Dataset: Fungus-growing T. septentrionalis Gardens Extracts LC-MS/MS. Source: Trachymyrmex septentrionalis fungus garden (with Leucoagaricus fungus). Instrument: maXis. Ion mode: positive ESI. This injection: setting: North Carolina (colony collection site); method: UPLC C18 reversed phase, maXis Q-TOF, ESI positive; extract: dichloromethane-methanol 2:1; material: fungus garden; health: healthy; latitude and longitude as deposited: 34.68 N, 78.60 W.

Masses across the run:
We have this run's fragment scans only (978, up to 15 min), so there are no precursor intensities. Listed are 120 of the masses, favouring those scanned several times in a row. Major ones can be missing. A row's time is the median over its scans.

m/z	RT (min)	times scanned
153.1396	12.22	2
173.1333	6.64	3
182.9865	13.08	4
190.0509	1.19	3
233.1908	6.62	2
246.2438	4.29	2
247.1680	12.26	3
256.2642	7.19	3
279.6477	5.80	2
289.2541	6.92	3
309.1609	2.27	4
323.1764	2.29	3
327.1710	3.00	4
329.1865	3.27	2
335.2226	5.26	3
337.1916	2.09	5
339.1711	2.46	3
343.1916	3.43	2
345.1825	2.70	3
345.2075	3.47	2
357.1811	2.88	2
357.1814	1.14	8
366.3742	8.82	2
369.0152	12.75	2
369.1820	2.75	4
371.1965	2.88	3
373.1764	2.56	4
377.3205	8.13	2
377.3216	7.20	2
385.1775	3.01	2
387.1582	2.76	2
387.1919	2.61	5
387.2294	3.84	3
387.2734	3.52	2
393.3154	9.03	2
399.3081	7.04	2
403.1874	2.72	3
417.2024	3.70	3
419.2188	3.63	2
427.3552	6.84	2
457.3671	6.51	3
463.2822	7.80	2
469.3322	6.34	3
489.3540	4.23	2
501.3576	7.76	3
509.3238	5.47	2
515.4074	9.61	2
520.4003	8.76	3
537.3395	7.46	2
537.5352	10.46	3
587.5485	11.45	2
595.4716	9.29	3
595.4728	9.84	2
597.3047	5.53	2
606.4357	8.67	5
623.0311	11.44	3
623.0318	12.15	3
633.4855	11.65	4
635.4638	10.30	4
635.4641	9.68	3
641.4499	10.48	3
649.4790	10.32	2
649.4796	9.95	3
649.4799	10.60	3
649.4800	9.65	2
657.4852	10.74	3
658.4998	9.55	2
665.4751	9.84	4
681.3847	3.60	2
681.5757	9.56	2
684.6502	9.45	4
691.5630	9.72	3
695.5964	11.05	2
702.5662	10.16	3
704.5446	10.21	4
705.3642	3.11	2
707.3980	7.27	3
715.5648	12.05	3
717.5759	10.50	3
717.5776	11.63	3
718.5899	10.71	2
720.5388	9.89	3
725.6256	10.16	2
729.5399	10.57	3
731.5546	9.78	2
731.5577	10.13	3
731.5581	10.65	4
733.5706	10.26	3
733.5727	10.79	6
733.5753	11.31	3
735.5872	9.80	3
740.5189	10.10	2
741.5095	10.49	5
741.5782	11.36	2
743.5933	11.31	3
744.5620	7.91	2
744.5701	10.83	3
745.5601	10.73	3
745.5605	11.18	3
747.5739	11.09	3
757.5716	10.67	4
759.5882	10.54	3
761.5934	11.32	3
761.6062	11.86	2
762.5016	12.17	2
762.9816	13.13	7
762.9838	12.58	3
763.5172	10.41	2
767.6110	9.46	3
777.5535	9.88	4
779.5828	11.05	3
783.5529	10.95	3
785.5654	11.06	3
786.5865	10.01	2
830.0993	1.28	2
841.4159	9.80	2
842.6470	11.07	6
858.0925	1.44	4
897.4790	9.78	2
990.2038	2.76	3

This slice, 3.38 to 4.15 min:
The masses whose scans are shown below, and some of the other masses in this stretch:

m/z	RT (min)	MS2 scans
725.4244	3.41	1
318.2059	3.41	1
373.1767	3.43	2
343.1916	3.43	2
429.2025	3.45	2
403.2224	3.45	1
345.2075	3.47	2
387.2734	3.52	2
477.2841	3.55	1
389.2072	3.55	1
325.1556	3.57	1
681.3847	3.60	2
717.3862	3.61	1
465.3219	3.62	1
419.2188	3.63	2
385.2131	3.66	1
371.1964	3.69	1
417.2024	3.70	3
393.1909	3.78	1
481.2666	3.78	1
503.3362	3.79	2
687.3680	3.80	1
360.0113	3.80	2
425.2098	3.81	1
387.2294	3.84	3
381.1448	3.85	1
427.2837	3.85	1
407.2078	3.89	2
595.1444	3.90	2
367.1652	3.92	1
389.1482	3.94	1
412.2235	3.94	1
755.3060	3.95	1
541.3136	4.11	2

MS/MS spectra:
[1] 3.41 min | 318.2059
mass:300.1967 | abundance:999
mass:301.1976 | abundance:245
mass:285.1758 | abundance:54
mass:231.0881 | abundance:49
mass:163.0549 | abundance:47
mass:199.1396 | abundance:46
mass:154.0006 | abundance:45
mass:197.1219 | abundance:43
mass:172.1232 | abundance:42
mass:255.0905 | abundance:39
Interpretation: Mass differences fit H2O to 300.1967. Tentative composition C19H28NO3+. A better scan would help confirm this. (p = 0.69)

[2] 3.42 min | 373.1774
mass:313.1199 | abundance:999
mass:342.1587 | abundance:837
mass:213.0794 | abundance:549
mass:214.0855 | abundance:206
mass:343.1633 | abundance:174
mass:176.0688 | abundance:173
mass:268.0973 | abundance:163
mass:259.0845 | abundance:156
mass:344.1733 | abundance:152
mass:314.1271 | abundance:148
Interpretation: Assigned ions: 313.1199 C17H17N2O4+, 268.0973 C16H14NO3+. C20H25N2O5+; most likely C20H24N2O5 as [M+H]+. No structure assigned. (p = 0.94)

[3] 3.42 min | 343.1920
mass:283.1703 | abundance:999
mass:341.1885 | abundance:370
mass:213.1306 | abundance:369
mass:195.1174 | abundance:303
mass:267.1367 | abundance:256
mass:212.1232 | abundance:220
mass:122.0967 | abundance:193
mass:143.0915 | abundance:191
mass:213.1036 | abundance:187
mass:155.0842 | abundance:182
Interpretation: Mass differences fit C2H4O2 to 283.1703. By mass alone: 122.0967 C8H12N+.

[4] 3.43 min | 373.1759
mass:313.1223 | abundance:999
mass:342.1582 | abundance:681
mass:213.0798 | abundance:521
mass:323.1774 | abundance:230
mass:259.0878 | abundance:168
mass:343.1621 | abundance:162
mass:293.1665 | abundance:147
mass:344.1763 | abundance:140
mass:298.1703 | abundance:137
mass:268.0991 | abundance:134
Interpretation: C20H25N2O5+; most likely C20H24N2O5 as [M+H]+. No structure assigned. A better scan would help confirm this. (p = 0.90)

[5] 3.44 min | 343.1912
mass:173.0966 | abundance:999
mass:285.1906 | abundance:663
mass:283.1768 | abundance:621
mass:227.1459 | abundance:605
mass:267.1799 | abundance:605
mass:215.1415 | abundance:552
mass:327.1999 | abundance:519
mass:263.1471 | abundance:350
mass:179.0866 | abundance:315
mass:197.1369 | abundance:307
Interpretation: No annotation.

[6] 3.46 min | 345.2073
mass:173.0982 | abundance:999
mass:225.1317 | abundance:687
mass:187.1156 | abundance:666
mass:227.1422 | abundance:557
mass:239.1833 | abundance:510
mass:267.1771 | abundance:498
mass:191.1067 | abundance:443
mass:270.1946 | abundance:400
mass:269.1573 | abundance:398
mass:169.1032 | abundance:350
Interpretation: Fragments: 227.1422 C16H19O+, 191.1067 C12H15O2+. Tentative composition C21H29O4+. Much of the strong signal is not assigned to this ion.

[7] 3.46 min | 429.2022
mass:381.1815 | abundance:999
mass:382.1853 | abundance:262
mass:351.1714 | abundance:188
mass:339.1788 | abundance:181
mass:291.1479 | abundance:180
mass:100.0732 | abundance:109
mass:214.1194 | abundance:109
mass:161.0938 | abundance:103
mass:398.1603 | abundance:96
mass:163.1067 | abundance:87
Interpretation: Assigned product ions: 381.1815 C22H25N2O4+, 351.1714 C21H23N2O3+, 291.1479 C19H19N2O+. Tentative composition C23H29N2O6+. (p = 0.60)

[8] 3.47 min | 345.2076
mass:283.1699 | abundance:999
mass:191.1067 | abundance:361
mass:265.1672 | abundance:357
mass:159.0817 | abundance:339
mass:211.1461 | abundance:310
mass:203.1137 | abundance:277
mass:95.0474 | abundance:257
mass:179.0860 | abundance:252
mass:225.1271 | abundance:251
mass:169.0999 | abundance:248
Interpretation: Assigned ions: 283.1699 C19H23O2+, 191.1067 C12H15O2+, 179.0860 C14H11+, 159.0817 C11H11O+. Tentative composition C21H29O4+. Much of the strong signal is not assigned to this ion.

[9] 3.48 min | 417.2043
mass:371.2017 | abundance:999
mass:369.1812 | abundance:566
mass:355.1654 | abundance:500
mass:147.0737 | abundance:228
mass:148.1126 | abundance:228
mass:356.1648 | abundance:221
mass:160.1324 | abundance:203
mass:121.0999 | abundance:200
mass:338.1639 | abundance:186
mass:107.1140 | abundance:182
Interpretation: Mass differences fit CH2O2 to 371.2017. By mass alone: 148.1126 C10H14N+.

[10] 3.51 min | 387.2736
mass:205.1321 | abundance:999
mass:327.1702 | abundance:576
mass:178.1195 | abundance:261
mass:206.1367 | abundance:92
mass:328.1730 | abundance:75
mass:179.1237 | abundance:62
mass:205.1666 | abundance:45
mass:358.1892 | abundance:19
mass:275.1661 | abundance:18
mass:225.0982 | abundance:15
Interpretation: Tentative composition C20H36N4NaO2+. A better scan would help confirm this. (p = 0.76)

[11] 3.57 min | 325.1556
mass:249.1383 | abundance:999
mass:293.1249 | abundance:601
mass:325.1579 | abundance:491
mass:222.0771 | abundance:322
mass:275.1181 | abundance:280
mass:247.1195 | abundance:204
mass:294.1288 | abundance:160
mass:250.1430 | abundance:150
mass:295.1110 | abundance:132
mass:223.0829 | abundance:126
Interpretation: No confident match or formula.

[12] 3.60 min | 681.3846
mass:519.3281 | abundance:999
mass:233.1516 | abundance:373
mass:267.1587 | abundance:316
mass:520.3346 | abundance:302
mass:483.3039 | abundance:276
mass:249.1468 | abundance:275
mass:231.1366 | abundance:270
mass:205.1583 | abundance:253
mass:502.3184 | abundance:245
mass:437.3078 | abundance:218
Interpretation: Fragments: 519.3281 C30H47O7+, 267.1587 C15H23O4+, 249.1468 C15H21O3+, 231.1366 C15H19O2+, 205.1583 C14H21O+. C36H57O12+; most likely C36H56O12 as [M+H]+. No structure assigned. (p = 0.82).
Chance of each structure for C36H56O12 [M+H]+: CC1(C)CCC2(C(=O)OC3OC(CO)C(O)C(O)C3O)CCC3(C)C(=CC(=O)C4C5(C)CC(O)C(O)C(C)(CO)C5CCC43C)C2C1O (0.38); other (0.62)

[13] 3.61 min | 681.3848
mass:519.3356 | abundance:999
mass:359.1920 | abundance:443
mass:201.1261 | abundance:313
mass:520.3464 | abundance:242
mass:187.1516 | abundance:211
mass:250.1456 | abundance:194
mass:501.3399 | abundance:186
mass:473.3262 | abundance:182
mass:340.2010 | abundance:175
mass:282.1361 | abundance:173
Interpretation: Mass differences fit C6H10O5 to 519.3356. Tentative composition C36H57O12+. A better scan would help confirm this.

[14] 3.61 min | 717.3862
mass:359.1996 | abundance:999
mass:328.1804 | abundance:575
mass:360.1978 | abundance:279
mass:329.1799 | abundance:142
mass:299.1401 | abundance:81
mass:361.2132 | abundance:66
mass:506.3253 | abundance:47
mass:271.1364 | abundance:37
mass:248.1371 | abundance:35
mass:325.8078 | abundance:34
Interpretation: Fragment formulas: 360.1978 C24H26NO2+, 328.1804 C22H22N3+, 299.1401 C17H19N2O3+. Composition C40H53N4O8+; not identified further. (p = 0.96)

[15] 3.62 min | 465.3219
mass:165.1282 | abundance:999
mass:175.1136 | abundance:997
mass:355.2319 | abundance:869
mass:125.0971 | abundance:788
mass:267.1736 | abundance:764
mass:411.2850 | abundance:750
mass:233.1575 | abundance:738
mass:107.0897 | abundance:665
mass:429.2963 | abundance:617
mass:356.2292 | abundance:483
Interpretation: By mass alone: 165.1282 C11H17O+, 125.0971 C8H13O+.

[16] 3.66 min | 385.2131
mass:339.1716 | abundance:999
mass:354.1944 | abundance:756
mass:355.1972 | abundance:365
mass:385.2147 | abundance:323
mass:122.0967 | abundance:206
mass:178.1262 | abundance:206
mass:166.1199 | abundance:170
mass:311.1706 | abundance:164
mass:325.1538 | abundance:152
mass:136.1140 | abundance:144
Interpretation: Fragment formulas: 339.1716 C20H23N2O3+, 325.1538 C19H21N2O3+, 122.0967 C8H12N+. Composition C22H29N2O4+; not identified further. (p = 0.96) Likely class: Gelsemium alkaloids.

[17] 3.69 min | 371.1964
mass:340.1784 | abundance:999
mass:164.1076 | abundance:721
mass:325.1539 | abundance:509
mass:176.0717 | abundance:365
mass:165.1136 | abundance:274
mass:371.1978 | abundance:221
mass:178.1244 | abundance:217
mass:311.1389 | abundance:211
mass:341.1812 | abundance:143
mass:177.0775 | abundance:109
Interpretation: Assigned ions: 325.1539 C19H21N2O3+, 164.1076 C10H14NO+. C21H27N2O4+; most likely C21H26N2O4 as [M+H]+. No structure assigned. (p = 0.99). Likely class: Gelsemium alkaloids.
Chance of each structure for C21H26N2O4 [M+H]+: Humantenirine, CC=C1CNC2CC3(C(=O)N(OC)c4cc(OC)ccc43)C3CC1C2CO3 (0.40); CC=C1CN2C(=O)C3(c4ccc(OC)cc4NOC)CC2C2COC3CC12 (0.04); other (0.56)

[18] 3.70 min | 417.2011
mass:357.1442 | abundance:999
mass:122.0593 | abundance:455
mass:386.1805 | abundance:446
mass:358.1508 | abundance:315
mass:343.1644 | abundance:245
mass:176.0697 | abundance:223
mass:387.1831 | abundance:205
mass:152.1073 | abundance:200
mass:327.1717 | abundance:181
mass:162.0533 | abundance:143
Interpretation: Fragment formulas: 357.1442 C19H21N2O5+, 122.0593 C7H8NO+. C22H29N2O6+; most likely C22H28N2O6 as [M+H]+. No structure assigned. (p = 0.98).
Chance of each structure for C22H28N2O6 [M+H]+: CCC1NC2CC3(C(=O)N(OC)c4cc(OC)ccc43)C3OCC2C1C3OC(C)=O (in silico) (0.13); other (0.87)

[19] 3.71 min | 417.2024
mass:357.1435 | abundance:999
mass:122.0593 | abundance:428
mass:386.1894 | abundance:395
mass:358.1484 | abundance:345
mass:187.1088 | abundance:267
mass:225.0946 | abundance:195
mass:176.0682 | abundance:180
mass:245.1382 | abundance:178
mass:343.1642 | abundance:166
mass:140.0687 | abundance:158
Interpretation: C22H29N2O6+; most likely C22H28N2O6 as [M+H]+. No structure assigned. A better scan would help confirm this. (p = 0.91).
Chance of each structure for C22H28N2O6 [M+H]+: CCC1NC2CC3(C(=O)N(OC)c4cc(OC)ccc43)C3OCC2C1C3OC(C)=O (in silico) (0.11); other (0.89)

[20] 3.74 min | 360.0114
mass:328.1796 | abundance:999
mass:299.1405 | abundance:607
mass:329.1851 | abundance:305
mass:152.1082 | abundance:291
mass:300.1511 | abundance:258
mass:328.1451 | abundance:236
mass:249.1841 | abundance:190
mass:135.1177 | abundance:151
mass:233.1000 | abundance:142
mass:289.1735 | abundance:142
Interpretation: By mass alone: 152.1082 C9H14NO+, 135.1177 C10H15+.

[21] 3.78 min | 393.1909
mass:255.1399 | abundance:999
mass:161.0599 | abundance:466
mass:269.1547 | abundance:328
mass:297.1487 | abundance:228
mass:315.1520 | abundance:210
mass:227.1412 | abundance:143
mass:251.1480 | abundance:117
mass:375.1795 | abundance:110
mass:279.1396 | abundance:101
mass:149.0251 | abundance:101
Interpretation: Mass differences fit H2O to 375.1795. Fragment formulas: 297.1487 C19H21O3+, 269.1547 C18H21O2+, 255.1399 C17H19O2+, 161.0599 C10H9O2+. Tentative composition C21H29O7+. (p = 0.63)

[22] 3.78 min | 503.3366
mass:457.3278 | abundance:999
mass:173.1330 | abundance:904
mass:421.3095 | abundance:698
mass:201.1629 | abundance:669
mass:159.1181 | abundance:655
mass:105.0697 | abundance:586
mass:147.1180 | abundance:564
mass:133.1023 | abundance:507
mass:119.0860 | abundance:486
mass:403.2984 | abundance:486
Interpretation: Fragments: 421.3095 C29H41O2+, 173.1330 C13H17+. Composition C30H47O6+; not identified further. (p = 0.99)

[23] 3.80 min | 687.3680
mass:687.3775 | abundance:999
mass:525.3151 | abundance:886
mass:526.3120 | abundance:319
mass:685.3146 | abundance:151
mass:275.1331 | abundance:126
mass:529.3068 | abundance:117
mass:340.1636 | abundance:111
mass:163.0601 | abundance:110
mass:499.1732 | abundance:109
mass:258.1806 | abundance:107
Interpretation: Mass differences fit C6H10O5 to 525.3151.

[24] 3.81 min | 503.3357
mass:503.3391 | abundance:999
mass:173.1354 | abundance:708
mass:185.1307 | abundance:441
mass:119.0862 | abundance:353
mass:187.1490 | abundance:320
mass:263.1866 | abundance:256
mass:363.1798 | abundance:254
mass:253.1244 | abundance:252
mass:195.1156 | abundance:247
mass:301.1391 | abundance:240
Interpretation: Composition C30H47O6+; not identified further. A better scan would help confirm this. Much of the strong signal is not assigned to this ion.

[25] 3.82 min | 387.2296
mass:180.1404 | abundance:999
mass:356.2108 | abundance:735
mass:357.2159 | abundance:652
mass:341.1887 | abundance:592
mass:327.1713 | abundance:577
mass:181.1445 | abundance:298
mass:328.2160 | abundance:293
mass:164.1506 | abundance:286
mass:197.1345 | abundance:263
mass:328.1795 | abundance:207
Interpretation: Mass differences fit C2H6O to 341.1887.

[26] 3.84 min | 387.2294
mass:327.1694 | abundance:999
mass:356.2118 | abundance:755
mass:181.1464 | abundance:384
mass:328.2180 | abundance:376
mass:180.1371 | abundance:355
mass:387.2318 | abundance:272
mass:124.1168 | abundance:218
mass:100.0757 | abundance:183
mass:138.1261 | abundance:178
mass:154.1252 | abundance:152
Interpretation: Peaks explained: 327.1694 C19H23N2O3+, 180.1371 C11H18NO+, 100.0757 C5H10NO+. Tentative composition C22H31N2O4+. (p = 0.58)

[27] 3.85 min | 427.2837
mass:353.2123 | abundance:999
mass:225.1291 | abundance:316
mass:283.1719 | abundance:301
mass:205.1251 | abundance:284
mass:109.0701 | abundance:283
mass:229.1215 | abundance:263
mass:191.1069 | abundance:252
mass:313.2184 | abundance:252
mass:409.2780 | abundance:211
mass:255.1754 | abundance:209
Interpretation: Fragment formulas: 353.2123 C23H29O3+, 229.1215 C15H17O2+, 225.1291 C16H17O+. Tentative composition C27H39O4+.

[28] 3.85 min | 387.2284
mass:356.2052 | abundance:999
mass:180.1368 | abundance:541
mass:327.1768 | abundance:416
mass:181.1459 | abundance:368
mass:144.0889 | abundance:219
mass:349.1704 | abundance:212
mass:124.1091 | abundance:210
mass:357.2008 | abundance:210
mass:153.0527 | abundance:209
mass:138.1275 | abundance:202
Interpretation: By mass alone: 138.1275 C9H16N+.

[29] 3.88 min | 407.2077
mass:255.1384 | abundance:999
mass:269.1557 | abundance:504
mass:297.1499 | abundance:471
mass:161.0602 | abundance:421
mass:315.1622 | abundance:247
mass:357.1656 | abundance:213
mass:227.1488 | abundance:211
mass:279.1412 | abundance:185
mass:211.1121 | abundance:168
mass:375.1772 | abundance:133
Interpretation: Assigned product ions: 297.1499 C19H21O3+, 269.1557 C18H21O2+, 255.1384 C17H19O2+, 211.1121 C15H15O+, 161.0602 C10H9O2+. Tentative composition C22H31O7+. (p = 0.58)

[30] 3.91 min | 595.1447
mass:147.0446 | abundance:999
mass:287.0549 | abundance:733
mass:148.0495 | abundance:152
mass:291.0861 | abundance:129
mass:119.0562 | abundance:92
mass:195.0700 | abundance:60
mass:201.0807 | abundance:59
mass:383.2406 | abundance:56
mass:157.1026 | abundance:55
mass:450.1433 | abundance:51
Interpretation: Fragments: 287.0549 C15H11O6+, 147.0446 C9H7O2+. C30H27O13+; most likely C30H26O13 as [M+H]+. No structure assigned. (p = 0.84) Likely class: Flavonoids.

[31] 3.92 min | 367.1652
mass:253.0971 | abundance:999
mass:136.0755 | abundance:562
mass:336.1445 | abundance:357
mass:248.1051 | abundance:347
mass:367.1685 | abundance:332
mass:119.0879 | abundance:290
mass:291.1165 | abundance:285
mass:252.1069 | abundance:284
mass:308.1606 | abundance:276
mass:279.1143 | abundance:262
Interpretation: Fragment formulas: 279.1143 C17H15N2O2+, 253.0971 C15H13N2O2+, 136.0755 C8H10NO+. Tentative composition C21H23N2O4+. (p = 0.70)

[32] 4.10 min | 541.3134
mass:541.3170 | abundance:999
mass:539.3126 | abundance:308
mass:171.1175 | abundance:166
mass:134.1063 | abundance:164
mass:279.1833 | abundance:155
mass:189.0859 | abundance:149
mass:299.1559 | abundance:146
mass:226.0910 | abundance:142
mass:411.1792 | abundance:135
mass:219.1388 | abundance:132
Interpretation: Tentative composition C30H46NaO7+. This ion alone may not settle the call.

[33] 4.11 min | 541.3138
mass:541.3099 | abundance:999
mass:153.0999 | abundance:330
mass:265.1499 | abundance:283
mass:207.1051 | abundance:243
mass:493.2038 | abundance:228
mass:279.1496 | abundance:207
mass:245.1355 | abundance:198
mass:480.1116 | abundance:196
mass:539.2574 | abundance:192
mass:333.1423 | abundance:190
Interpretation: Tentative composition C30H46NaO7+. This ion alone may not settle the call. Much of the strong signal is not assigned to this ion.

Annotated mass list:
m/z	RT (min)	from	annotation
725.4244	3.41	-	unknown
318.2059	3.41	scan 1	tentatively C19H28NO3+
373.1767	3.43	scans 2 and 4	probably C20H24N2O5 [M+H]+
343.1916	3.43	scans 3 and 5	unknown
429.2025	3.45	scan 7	tentatively C23H29N2O6+
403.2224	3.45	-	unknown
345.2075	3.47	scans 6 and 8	tentatively C21H29O4+ (the spectrum may be mixed)
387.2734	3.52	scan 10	tentatively C20H36N4NaO2+
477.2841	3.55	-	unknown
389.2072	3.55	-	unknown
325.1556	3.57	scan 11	unknown
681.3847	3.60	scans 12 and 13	probably C36H56O12 [M+H]+
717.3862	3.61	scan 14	C40H53N4O8+
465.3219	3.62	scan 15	unknown
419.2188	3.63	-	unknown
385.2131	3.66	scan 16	C22H29N2O4+
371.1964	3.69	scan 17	probably C21H26N2O4 [M+H]+
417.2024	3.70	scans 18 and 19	probably C22H28N2O6 [M+H]+
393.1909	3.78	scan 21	tentatively C21H29O7+
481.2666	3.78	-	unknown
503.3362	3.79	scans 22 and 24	C30H47O6+
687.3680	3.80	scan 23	unknown
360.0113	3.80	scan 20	unknown
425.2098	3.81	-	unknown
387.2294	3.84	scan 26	tentatively C22H31N2O4+
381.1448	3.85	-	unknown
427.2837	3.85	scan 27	tentatively C27H39O4+
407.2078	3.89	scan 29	tentatively C22H31O7+
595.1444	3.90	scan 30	probably C30H26O13 [M+H]+
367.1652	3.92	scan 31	tentatively C21H23N2O4+
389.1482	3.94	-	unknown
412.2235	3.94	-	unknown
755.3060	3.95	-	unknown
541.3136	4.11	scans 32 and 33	tentatively C30H46NaO7+